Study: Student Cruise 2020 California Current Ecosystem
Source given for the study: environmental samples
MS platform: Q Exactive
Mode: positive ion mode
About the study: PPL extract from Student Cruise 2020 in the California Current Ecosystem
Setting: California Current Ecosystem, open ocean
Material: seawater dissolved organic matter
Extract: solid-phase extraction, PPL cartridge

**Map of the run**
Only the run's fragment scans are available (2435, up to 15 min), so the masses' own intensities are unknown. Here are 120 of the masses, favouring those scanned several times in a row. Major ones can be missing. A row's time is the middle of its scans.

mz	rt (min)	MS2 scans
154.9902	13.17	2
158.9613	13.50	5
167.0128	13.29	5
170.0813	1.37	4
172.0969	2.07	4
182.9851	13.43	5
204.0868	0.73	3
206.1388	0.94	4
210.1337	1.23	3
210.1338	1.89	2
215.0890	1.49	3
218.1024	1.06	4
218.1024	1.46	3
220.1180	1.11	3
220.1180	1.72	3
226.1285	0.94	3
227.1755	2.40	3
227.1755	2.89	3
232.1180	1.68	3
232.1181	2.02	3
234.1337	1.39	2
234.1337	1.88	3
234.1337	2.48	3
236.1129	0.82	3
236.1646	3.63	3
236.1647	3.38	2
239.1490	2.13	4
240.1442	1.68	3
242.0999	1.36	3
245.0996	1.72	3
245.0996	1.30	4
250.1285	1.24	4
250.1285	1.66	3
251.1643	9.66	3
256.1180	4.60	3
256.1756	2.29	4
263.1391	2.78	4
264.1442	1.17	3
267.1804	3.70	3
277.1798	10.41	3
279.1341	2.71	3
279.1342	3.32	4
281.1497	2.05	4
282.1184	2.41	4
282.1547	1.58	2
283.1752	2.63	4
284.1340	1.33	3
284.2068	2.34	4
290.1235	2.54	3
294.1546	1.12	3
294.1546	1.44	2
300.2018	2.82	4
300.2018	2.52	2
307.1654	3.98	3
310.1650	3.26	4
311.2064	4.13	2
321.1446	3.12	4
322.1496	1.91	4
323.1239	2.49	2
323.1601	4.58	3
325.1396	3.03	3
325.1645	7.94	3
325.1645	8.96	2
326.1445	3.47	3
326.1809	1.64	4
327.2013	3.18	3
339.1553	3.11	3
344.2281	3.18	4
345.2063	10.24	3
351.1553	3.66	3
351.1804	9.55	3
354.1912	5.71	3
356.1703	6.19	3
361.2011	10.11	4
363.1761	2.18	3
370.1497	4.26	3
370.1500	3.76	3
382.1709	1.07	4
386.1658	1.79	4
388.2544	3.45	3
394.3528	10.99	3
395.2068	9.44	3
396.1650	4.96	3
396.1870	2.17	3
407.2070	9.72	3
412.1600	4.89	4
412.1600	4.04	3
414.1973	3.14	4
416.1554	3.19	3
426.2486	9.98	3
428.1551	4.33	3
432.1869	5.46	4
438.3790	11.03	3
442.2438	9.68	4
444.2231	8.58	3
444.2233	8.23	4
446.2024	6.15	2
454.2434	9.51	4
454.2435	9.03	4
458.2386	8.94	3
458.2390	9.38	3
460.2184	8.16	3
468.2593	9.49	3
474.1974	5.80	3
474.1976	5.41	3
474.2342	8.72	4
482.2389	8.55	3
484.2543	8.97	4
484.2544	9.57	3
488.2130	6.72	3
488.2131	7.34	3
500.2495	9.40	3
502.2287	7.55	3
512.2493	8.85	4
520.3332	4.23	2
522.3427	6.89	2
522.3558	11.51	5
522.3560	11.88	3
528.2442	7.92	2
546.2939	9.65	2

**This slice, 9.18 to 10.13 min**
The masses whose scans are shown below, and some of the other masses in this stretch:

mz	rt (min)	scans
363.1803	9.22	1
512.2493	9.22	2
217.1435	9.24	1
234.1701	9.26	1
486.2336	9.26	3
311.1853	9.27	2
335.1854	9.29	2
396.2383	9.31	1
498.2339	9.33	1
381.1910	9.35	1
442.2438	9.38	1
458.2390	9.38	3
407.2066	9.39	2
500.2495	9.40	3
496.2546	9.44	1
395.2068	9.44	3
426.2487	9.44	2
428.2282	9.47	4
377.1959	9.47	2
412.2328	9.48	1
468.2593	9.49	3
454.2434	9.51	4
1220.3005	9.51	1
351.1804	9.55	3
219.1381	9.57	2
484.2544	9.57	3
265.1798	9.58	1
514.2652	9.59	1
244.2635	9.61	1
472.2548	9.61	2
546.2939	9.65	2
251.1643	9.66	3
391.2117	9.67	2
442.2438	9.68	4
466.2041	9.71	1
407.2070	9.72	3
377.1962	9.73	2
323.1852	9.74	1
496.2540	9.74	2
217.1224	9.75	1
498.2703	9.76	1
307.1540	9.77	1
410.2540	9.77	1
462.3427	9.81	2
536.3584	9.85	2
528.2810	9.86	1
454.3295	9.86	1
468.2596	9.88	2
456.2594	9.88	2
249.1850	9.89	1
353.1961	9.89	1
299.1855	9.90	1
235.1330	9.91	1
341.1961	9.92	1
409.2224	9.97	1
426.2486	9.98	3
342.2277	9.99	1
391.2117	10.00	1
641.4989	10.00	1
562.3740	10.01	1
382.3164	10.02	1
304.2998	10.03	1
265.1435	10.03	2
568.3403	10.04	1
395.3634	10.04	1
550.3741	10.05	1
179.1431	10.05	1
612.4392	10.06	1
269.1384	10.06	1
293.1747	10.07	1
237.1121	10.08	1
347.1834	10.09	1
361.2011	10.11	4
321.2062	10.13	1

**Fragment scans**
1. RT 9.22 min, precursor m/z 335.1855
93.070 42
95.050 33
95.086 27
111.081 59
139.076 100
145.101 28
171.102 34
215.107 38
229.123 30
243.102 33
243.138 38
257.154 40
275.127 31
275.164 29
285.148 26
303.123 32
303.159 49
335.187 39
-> Ion formula C19H27O5+; adduct and structure open. Estimated probability 1.00.
Peak formulas, by exact mass: 335.187 C19H27O5+ (precursor) | 303.159 C18H23O4+ (loss of CH4O) | 285.148 C18H21O3+ | 275.164 C17H23O3+ (loss of C2H4O2) | 257.154 C17H21O2+ (loss of C2H6O3) | 243.138 C16H19O2+ (loss of C3H8O3) | 229.123 C15H17O2+ | 215.107 C14H15O2+ | 171.102 C9H15O3+ | 145.101 C11H13+ | 139.076 C8H11O2+ | 111.081 C7H11O+ | 95.086 C7H11+ | 95.050 C6H7O+ | 93.070 C7H9+

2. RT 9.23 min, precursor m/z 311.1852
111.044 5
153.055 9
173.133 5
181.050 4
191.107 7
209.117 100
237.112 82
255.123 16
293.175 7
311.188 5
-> Likely formula C17H26O5 ([M+H]+, ion C17H27O5+). Estimated probability 0.82.
Peak formulas, by exact mass: 311.188 C17H27O5+ (precursor) | 293.175 C17H25O4+ (loss of H2O) | 255.123 C13H19O5+ (loss of C4H8) | 237.112 C13H17O4+ (loss of C4H10O) | 209.117 C12H17O3+ | 191.107 C12H15O2+ | 181.050 C9H9O4+ | 173.133 C13H17+ | 153.055 C8H9O3+ | 111.044 C6H7O2+

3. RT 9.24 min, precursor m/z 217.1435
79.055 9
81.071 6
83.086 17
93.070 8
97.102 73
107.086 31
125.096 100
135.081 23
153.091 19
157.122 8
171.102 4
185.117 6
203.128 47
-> [M+H]+ of C11H20O4, probably Dimethyl azelate, COC(=O)CCCCCCCC(=O)OC. Estimated probability 0.71.
Ranked candidates for C11H20O4 [M+H]+: Dimethyl azelate, COC(=O)CCCCCCCC(=O)OC, p=0.71 | 10-Methoxy-10-oxodecanoic acid, COC(=O)CCCCCCCCC(=O)O, p=0.04 | none of these, p=0.25
Peak formulas, by exact mass: 203.128 C10H19O4+ (loss of CH2) | 185.117 C10H17O3+ (loss of CH4O) | 171.102 C9H15O3+ (loss of C2H6O) | 157.122 C9H17O2+ (piece *CCCCCCCC(=O)OC) | 153.091 C9H13O2+ | 135.081 C9H11O+ | 125.096 C8H13O+ (loss of C3H8O3) | 107.086 C8H11+ | 97.102 C7H13+ | 93.070 C7H9+ | 83.086 C6H11+ | 81.071 C6H9+ | 79.055 C6H7+

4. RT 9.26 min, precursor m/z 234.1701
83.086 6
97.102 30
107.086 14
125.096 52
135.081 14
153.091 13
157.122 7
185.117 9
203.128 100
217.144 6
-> Comes out with scan 3, and together they fit one molecule, C11H20O4, as [M+H]+ there and [M+NH4]+ here. Tentatively Dimethyl azelate, COC(=O)CCCCCCCC(=O)OC (C11H20O4, [M+NH4]+). Estimated probability 0.52.
Ranked candidates for C11H20O4 [M+NH4]+: Dimethyl azelate, COC(=O)CCCCCCCC(=O)OC, p=0.52 | 10-Methoxy-10-oxodecanoic acid, COC(=O)CCCCCCCCC(=O)O, p=0.06 | none of these, p=0.42
Peak formulas, by exact mass: 217.144 C11H21O4+ (loss of NH3) | 203.128 C10H19O4+ (loss of CH5N) | 185.117 C10H17O3+ | 157.122 C9H17O2+ (loss of C2H7NO2) | 153.091 C9H13O2+ | 135.081 C9H11O+ | 125.096 C8H13O+ | 107.086 C8H11+ | 97.102 C7H13+ | 83.086 C6H11+

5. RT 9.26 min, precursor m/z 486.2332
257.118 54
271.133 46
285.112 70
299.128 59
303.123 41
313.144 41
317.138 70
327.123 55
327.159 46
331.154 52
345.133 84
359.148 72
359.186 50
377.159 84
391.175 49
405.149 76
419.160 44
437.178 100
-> Likely formula C23H32O10 ([M+NH4]+, ion C23H36NO10+).

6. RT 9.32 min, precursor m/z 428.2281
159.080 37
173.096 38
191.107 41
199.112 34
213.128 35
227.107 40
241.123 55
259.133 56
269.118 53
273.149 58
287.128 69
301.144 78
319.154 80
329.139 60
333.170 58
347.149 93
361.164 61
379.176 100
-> Likely formula C21H30O8 ([M+NH4]+, ion C21H34NO8+). Estimated probability 0.94.
Peak formulas, by exact mass: 379.176 C20H27O7+ | 333.170 C19H25O5+ | 329.139 C19H21O5+ | 319.154 C18H23O5+ | 301.144 C18H21O4+ | 227.107 C15H15O2+ | 213.128 C15H17O+ | 199.112 C14H15O+ | 191.107 C12H15O2+ | 173.096 C12H13O+ | 159.080 C11H11O+

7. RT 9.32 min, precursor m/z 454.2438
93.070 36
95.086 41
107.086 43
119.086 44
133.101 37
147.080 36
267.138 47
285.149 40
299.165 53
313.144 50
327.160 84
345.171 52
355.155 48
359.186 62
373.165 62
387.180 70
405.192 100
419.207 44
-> Likely formula C23H32O8 ([M+NH4]+, ion C23H36NO8+). Estimated probability 0.98.
Peak formulas, by exact mass: 419.207 C23H31O7+ (loss of H2O + NH3) | 405.192 C22H29O7+ | 387.180 C22H27O6+ | 373.165 C21H25O6+ | 359.186 C21H27O5+ | 355.155 C21H23O5+ | 345.171 C20H25O5+ | 327.160 C20H23O4+ | 147.080 C10H11O+ | 133.101 C10H13+ | 119.086 C9H11+ | 107.086 C8H11+ | 95.086 C7H11+ | 93.070 C7H9+

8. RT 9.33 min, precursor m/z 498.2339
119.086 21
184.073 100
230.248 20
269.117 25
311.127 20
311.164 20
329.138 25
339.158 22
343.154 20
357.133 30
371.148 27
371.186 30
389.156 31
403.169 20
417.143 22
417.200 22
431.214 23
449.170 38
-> Low-mass fragments fit 119.086 C9H11+.

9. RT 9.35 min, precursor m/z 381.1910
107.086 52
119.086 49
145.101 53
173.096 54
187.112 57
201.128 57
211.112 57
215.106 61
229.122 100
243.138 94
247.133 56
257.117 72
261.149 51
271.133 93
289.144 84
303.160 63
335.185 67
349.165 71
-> Likely formula C20H28O7 ([M+H]+, ion C20H29O7+). Estimated probability 0.92.
Peak formulas, by exact mass: 303.160 C18H23O4+ (loss of C2H6O3) | 289.144 C17H21O4+ (loss of C3H8O3) | 271.133 C17H19O3+ | 261.149 C16H21O3+ | 247.133 C15H19O3+ | 229.122 C15H17O2+ | 215.106 C14H15O2+ | 201.128 C14H17O+ | 187.112 C13H15O+ | 173.096 C12H13O+ | 145.101 C11H13+ | 119.086 C9H11+ | 107.086 C8H11+

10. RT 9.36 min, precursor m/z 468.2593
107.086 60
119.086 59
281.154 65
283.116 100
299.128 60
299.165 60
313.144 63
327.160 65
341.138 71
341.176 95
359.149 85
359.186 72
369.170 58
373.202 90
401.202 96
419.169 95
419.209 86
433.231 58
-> Likely formula C24H34O8 ([M+NH4]+, ion C24H38NO8+).

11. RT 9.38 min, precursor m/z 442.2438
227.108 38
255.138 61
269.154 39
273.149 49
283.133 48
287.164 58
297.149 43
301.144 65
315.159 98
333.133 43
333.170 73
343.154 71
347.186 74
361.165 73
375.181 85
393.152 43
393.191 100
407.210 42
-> Likely formula C22H32O8 ([M+NH4]+, ion C22H36NO8+). Estimated probability 0.98.
Peak formulas, by exact mass: 393.191 C21H29O7+ | 375.181 C21H27O6+ | 361.165 C20H25O6+ | 347.186 C20H27O5+ | 343.154 C20H23O5+ | 333.170 C19H25O5+ | 315.159 C19H23O4+ | 297.149 C19H21O3+ | 227.108 C15H15O2+

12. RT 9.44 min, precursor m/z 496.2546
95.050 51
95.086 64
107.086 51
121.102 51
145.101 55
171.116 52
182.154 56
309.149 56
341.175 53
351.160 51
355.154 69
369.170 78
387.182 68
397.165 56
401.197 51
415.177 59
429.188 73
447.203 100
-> Ion formula C25H38NO9+; adduct and structure open. Estimated probability 1.00.
Peak formulas, by exact mass: 447.203 C24H31O8+ | 415.177 C23H27O7+ | 401.197 C23H29O6+ | 397.165 C23H25O6+ | 387.182 C22H27O6+ | 351.160 C22H23O4+ | 182.154 C11H20NO+ | 145.101 C11H13+ | 121.102 C9H13+ | 107.086 C8H11+ | 95.086 C7H11+ | 95.050 C6H7O+

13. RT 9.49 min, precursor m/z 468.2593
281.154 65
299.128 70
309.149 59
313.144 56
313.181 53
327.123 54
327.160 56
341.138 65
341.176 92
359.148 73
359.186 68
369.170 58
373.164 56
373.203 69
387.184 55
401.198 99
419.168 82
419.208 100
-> Likely formula C24H34O8 ([M+NH4]+, ion C24H38NO8+). Estimated probability 0.98.
Ranked candidates for C24H34O8 [M+NH4]+: Nigakilactone E, COC1=CC(C)C2CC3OC(=O)CC4C(C)(O)C(OC)C(OC(C)=O)C(C2(C)C1=O)C34C, p=0.12 | none of these, p=0.88
Peak formulas, by exact mass: 419.208 C23H31O7+ | 401.198 C23H29O6+ | 373.203 C22H29O5+ | 369.170 C22H25O5+ | 359.186 C21H27O5+ | 341.176 C21H25O4+

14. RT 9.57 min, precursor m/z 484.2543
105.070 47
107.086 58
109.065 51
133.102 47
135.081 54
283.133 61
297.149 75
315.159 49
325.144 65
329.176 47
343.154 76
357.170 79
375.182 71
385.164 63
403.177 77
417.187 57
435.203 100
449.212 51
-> Ion formula C24H38NO9+; adduct and structure open. Estimated probability 1.00.
Peak formulas, by exact mass: 435.203 C23H31O8+ | 403.177 C22H27O7+ | 375.182 C21H27O6+ | 357.170 C21H25O5+ | 135.081 C9H11O+ | 133.102 C10H13+ | 109.065 C7H9O+ | 107.086 C8H11+ | 105.070 C8H9+

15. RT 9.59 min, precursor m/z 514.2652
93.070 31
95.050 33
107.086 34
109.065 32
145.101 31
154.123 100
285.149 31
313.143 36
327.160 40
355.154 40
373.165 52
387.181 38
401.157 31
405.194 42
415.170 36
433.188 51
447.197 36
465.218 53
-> Ion formula C25H40NO10+; adduct and structure open. Estimated probability 0.99.
Peak formulas, by exact mass: 433.188 C23H29O8+ | 387.181 C22H27O6+ | 154.123 C9H16NO+ | 145.101 C11H13+ | 109.065 C7H9O+ | 107.086 C8H11+ | 95.050 C6H7O+ | 93.070 C7H9+

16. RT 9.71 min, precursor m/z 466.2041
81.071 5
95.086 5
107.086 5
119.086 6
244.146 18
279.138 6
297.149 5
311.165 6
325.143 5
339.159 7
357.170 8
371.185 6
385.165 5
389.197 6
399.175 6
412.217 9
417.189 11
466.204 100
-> Low-mass fragments fit 119.086 C9H11+, 107.086 C8H11+, 95.086 C7H11+, 81.071 C6H9+.

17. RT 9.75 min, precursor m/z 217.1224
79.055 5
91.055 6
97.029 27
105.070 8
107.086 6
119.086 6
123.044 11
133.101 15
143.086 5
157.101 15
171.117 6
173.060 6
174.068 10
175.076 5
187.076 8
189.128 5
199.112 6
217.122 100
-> Ion formula C14H17O2+; adduct and structure open. Estimated probability 1.00.
Peak formulas, by exact mass: 217.122 C14H17O2+ (precursor) | 199.112 C14H15O+ (loss of H2O) | 189.128 C13H17O+ (loss of CO) | 187.076 C12H11O2+ (loss of C2H6) | 175.076 C11H11O2+ (loss of C3H6) | 174.068 C11H10O2+• | 173.060 C11H9O2+ (loss of C3H8) | 171.117 C13H15+ (loss of CH2O2) | 157.101 C12H13+ (loss of C2H4O2) | 143.086 C11H11+ (loss of C3H6O2) | 133.101 C10H13+ (loss of C4H4O2) | 123.044 C7H7O2+ (loss of C7H10) | 119.086 C9H11+ (loss of C5H6O2) | 107.086 C8H11+ | 105.070 C8H9+ | 97.029 C5H5O2+ | 91.055 C7H7+ | 79.055 C6H7+

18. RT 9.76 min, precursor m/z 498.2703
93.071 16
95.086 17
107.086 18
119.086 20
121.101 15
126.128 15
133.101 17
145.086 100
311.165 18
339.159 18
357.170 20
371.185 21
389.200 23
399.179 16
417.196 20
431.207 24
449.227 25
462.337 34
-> Ion formula probably C25H40NO9+. This ion alone may not settle the call. Estimated probability 0.69.
Peak formulas, by exact mass: 431.207 C24H31O7+ | 145.086 C7H13O3+ | 133.101 C10H13+ | 126.128 C8H16N+ | 121.101 C9H13+ | 119.086 C9H11+ | 107.086 C8H11+ | 95.086 C7H11+ | 93.071 C7H9+

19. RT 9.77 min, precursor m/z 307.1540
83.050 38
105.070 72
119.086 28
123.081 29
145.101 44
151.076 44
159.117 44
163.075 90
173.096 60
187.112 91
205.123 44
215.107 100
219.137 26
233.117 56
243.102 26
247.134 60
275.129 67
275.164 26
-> Ion formula C17H23O5+; adduct and structure open. Estimated probability 1.00.
Peak formulas, by exact mass: 275.129 C16H19O4+ (loss of CH4O) | 247.134 C15H19O3+ (loss of C2H4O2) | 243.102 C15H15O3+ | 233.117 C14H17O3+ (loss of C3H6O2) | 215.107 C14H15O2+ (loss of C3H8O3) | 205.123 C13H17O2+ | 187.112 C13H15O+ | 173.096 C12H13O+ | 163.075 C10H11O2+ | 159.117 C12H15+ | 151.076 C9H11O2+ | 145.101 C11H13+ | 123.081 C8H11O+ | 119.086 C9H11+ | 105.070 C8H9+ | 83.050 C5H7O+

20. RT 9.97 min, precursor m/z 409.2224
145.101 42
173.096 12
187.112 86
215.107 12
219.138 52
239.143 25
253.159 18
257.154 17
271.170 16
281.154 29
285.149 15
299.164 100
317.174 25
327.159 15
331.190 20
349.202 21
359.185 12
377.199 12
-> Likely formula C22H32O7 ([M+H]+, ion C22H33O7+). Estimated probability 0.97.
Peak formulas, by exact mass: 349.202 C20H29O5+ (loss of C2H4O2) | 327.159 C20H23O4+ | 299.164 C19H23O3+ | 281.154 C19H21O2+ | 271.170 C18H23O2+ | 257.154 C17H21O2+ | 219.138 C14H19O2+ | 215.107 C14H15O2+ | 187.112 C13H15O+ | 173.096 C12H13O+ | 145.101 C11H13+

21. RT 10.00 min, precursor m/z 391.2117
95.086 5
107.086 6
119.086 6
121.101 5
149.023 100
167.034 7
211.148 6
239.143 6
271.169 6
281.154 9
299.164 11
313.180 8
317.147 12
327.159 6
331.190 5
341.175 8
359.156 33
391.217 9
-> Ion formula probably C22H31O6+. Estimated probability 0.88.
Peak formulas, by exact mass: 391.217 C22H31O6+ (precursor) | 281.154 C19H21O2+ | 271.169 C18H23O2+ | 239.143 C17H19O+ | 211.148 C16H19+ | 167.034 C8H7O4+ | 149.023 C8H5O3+ | 121.101 C9H13+ | 119.086 C9H11+ | 107.086 C8H11+ | 95.086 C7H11+

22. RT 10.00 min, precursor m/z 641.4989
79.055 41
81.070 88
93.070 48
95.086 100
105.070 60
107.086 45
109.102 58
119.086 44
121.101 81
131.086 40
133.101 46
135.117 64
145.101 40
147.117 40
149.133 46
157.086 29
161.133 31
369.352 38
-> Likely formula C37H68O8 ([M+H]+, ion C37H69O8+). Estimated probability 0.89.
Peak formulas, by exact mass: 161.133 C12H17+ | 157.086 C8H13O3+ | 149.133 C11H17+ | 147.117 C11H15+ | 145.101 C11H13+ | 135.117 C10H15+ | 133.101 C10H13+ | 131.086 C10H11+ | 121.101 C9H13+ | 119.086 C9H11+ | 109.102 C8H13+ | 107.086 C8H11+ | 105.070 C8H9+ | 95.086 C7H11+ | 93.070 C7H9+ | 81.070 C6H9+ | 79.055 C6H7+

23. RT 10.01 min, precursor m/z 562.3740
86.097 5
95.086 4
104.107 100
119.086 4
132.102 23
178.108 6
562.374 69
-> Ion formula probably C32H52NO7+. Estimated probability 0.85.
Peak formulas, by exact mass: 562.374 C32H52NO7+ (precursor) | 178.108 C7H16NO4+ | 132.102 C6H14NO2+ | 119.086 C9H11+ | 104.107 C5H14NO+ | 95.086 C7H11+ | 86.097 C5H12N+

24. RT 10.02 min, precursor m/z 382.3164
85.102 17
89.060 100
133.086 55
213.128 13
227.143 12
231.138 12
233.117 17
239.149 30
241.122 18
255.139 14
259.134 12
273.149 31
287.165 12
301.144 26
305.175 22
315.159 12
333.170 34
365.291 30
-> Likely formula C19H40O6 ([M+NH4]+, ion C19H44NO6+).

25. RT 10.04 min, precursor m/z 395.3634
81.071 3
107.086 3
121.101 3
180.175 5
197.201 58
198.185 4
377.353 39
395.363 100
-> Ion formula probably C24H47N2O2+. Estimated probability 0.78.
Ranked candidates for C24H46N2O2 [M+H]+: 1,14-diazacyclohexacosane-2,15-dione, O=C1CCCCCCCCCCCNC(=O)CCCCCCCCCCCN1, p=0.35 | none of these, p=0.65
Peak formulas, by exact mass: 395.363 C24H47N2O2+ (precursor) | 377.353 C24H45N2O+ (loss of H2O) | 198.185 C12H24NO+ | 197.201 C12H25N2+ | 180.175 C12H22N+ | 121.101 C9H13+ | 107.086 C8H11+ | 81.071 C6H9+

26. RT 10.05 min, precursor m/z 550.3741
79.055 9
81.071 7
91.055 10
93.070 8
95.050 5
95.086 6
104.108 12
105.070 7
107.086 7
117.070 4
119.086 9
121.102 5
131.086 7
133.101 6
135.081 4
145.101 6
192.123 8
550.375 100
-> Ion formula probably C31H52NO7+. This scan alone may not settle the call. Estimated probability 0.75.
Peak formulas, by exact mass: 550.375 C31H52NO7+ (precursor) | 192.123 C8H18NO4+ | 145.101 C11H13+ | 135.081 C9H11O+ | 133.101 C10H13+ | 131.086 C10H11+ | 121.102 C9H13+ | 119.086 C9H11+ | 117.070 C9H9+ | 107.086 C8H11+ | 105.070 C8H9+ | 104.108 C5H14NO+ | 95.086 C7H11+ | 95.050 C6H7O+ | 93.070 C7H9+ | 91.055 C7H7+ | 81.071 C6H9+ | 79.055 C6H7+

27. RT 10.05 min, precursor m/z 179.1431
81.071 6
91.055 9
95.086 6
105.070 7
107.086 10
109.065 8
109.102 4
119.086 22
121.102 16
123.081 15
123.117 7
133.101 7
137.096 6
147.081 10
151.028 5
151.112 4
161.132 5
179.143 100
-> Likely formula C12H18O ([M+H]+, ion C12H19O+). Estimated probability 0.76.
Peak formulas, by exact mass: 179.143 C12H19O+ (precursor) | 161.132 C12H17+ (loss of H2O) | 151.112 C10H15O+ (loss of C2H4) | 137.096 C9H13O+ (loss of C3H6) | 133.101 C10H13+ (loss of C2H6O) | 123.117 C9H15+ (loss of C3H4O) | 123.081 C8H11O+ (loss of C4H8) | 121.102 C9H13+ (loss of C3H6O) | 119.086 C9H11+ (loss of C3H8O) | 109.102 C8H13+ (loss of C4H6O) | 109.065 C7H9O+ (loss of C5H10) | 107.086 C8H11+ (loss of C4H8O) | 105.070 C8H9+ (loss of C4H10O) | 95.086 C7H11+ (loss of C5H8O) | 91.055 C7H7+ (loss of C5H12O) | 81.071 C6H9+ (loss of C6H10O)

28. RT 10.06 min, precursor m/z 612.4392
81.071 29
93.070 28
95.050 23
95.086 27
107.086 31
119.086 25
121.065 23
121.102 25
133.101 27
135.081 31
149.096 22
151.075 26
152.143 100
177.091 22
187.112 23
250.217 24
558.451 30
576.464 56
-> Losses from the precursor: HCl to 576.464. Low-mass fragments fit 152.143 C10H18N+, 149.096 C10H13O+, 135.081 C9H11O+, 121.102 C9H13+, 121.065 C8H9O+, 119.086 C9H11+, 107.086 C8H11+, 95.086 C7H11+, 95.050 C6H7O+, 93.070 C7H9+, 81.071 C6H9+.

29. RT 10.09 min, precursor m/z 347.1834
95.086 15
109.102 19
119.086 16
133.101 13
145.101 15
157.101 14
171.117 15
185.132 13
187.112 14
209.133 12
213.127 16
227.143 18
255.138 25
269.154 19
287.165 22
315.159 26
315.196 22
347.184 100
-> Likely formula C18H28O5 ([M+Na]+, ion C18H28NaO5+). This scan alone may not settle the call. Estimated probability 0.83.
Peak formulas, by exact mass: 347.184 C18H28NaO5+ (precursor) | 287.165 C18H23O3+ | 269.154 C18H21O2+ | 255.138 C17H19O2+ | 227.143 C16H19O+ | 213.127 C15H17O+ | 209.133 C16H17+ | 187.112 C13H15O+ | 185.132 C14H17+ | 171.117 C13H15+ | 157.101 C12H13+ | 145.101 C11H13+ | 133.101 C10H13+ | 119.086 C9H11+ | 109.102 C8H13+ | 95.086 C7H11+

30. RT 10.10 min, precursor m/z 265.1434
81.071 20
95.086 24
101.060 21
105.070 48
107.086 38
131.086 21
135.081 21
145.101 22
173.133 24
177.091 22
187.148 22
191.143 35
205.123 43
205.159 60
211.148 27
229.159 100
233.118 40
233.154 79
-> Losses from the precursor: CH4O to 233.118, C2H4O2 to 205.123, C2H2O3 to 191.143. Low-mass fragments fit 173.133 C13H17+, 145.101 C11H13+, 135.081 C9H11O+, 131.086 C10H11+, 107.086 C8H11+, 105.070 C8H9+, 101.060 C5H9O2+, 95.086 C7H11+, 81.071 C6H9+.

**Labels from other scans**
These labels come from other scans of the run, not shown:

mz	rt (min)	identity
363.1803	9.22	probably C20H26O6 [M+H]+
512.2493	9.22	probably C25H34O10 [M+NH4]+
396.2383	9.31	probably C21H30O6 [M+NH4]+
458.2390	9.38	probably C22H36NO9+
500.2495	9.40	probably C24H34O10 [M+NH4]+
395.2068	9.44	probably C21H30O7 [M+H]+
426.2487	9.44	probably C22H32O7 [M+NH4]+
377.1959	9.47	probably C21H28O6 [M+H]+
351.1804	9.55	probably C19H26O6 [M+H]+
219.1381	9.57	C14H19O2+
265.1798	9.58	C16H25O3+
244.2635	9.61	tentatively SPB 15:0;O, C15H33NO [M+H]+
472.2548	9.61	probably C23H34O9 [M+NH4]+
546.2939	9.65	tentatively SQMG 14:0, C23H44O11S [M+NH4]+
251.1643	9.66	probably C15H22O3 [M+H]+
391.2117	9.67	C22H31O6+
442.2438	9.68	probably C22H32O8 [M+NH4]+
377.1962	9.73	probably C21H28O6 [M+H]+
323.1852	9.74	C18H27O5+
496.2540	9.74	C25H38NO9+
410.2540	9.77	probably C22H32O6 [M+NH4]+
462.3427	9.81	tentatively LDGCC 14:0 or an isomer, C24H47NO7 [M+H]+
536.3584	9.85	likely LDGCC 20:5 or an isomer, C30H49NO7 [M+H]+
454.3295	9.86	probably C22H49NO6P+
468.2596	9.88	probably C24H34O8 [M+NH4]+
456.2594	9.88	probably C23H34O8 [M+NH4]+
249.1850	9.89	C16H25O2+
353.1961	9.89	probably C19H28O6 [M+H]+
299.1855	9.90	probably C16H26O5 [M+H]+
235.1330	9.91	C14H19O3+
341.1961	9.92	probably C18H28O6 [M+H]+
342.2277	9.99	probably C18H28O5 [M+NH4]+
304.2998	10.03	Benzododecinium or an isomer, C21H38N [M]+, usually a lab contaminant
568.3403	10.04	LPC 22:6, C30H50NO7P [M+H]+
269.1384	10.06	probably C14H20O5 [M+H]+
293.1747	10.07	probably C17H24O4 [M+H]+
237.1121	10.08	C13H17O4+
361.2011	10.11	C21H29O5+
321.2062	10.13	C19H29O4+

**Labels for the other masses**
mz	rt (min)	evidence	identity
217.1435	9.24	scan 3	likely Dimethyl azelate, C11H20O4 [M+H]+
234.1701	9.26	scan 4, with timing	probably [M+NH4]+ of the molecule that gives 217.1435 (likely Dimethyl azelate)
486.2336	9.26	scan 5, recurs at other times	probably C23H32O10 [M+NH4]+ (perhaps background, or a peak's tail)
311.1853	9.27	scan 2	probably C17H26O5 [M+H]+
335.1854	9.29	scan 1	C19H27O5+
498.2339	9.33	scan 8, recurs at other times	unassigned (perhaps background, or a peak's tail)
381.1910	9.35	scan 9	probably C20H28O7 [M+H]+
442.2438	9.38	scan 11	probably C22H32O8 [M+NH4]+
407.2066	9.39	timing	probably [M+H-H2O]+ of the molecule that gives 442.2438 (C22H32O8)
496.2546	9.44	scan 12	C25H38NO9+
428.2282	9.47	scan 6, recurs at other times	probably C21H30O8 [M+NH4]+ (perhaps background, or a peak's tail)
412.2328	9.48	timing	probably [M+NH4]+ of the molecule that gives 395.2068 (C21H30O7)
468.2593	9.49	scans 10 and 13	probably C24H34O8 [M+NH4]+
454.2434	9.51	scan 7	probably C23H32O8 [M+NH4]+
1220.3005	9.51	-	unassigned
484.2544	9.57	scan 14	C24H38NO9+
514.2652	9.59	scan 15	C25H40NO10+
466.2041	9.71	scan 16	unassigned
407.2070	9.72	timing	probably [M+H-H2O]+ of the molecule that gives 442.2438 (C22H32O8)
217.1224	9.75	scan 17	C14H17O2+
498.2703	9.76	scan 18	tentatively C25H40NO9+
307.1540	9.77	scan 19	C17H23O5+
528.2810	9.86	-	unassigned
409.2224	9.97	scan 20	probably C22H32O7 [M+H]+
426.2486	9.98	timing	probably [M+NH4]+ of the molecule that gives 409.2224 (C22H32O7)
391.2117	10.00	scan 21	tentatively C22H31O6+
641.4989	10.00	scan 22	probably C37H68O8 [M+H]+
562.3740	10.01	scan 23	tentatively C32H52NO7+
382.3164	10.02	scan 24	probably C19H40O6 [M+NH4]+
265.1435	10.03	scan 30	unassigned
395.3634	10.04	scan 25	tentatively C24H47N2O2+
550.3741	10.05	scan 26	tentatively C31H52NO7+
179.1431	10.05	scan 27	probably C12H18O [M+H]+
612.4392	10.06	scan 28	unassigned
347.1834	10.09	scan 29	probably C18H28O5 [M+Na]+

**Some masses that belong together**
- At 9.24 min, 2 masses probably come from one molecule, likely Dimethyl azelate (C11H20O4): 217.1435 [M+H]+ and 234.1701 [M+NH4]+.
- At 9.38 min, 2 masses probably come from one molecule, C22H32O8: 442.2438 [M+NH4]+ and 407.2066 [M+H-H2O]+.
- At 9.44 min, 2 masses probably come from one molecule, C21H30O7: 395.2068 [M+H]+ and 412.2328 [M+NH4]+.
- At 9.68 min, 2 masses probably come from one molecule, C22H32O8: 442.2438 [M+NH4]+ and 407.2070 [M+H-H2O]+.
- At 9.97 min, 2 masses probably come from one molecule, C22H32O7: 409.2224 [M+H]+ and 426.2486 [M+NH4]+.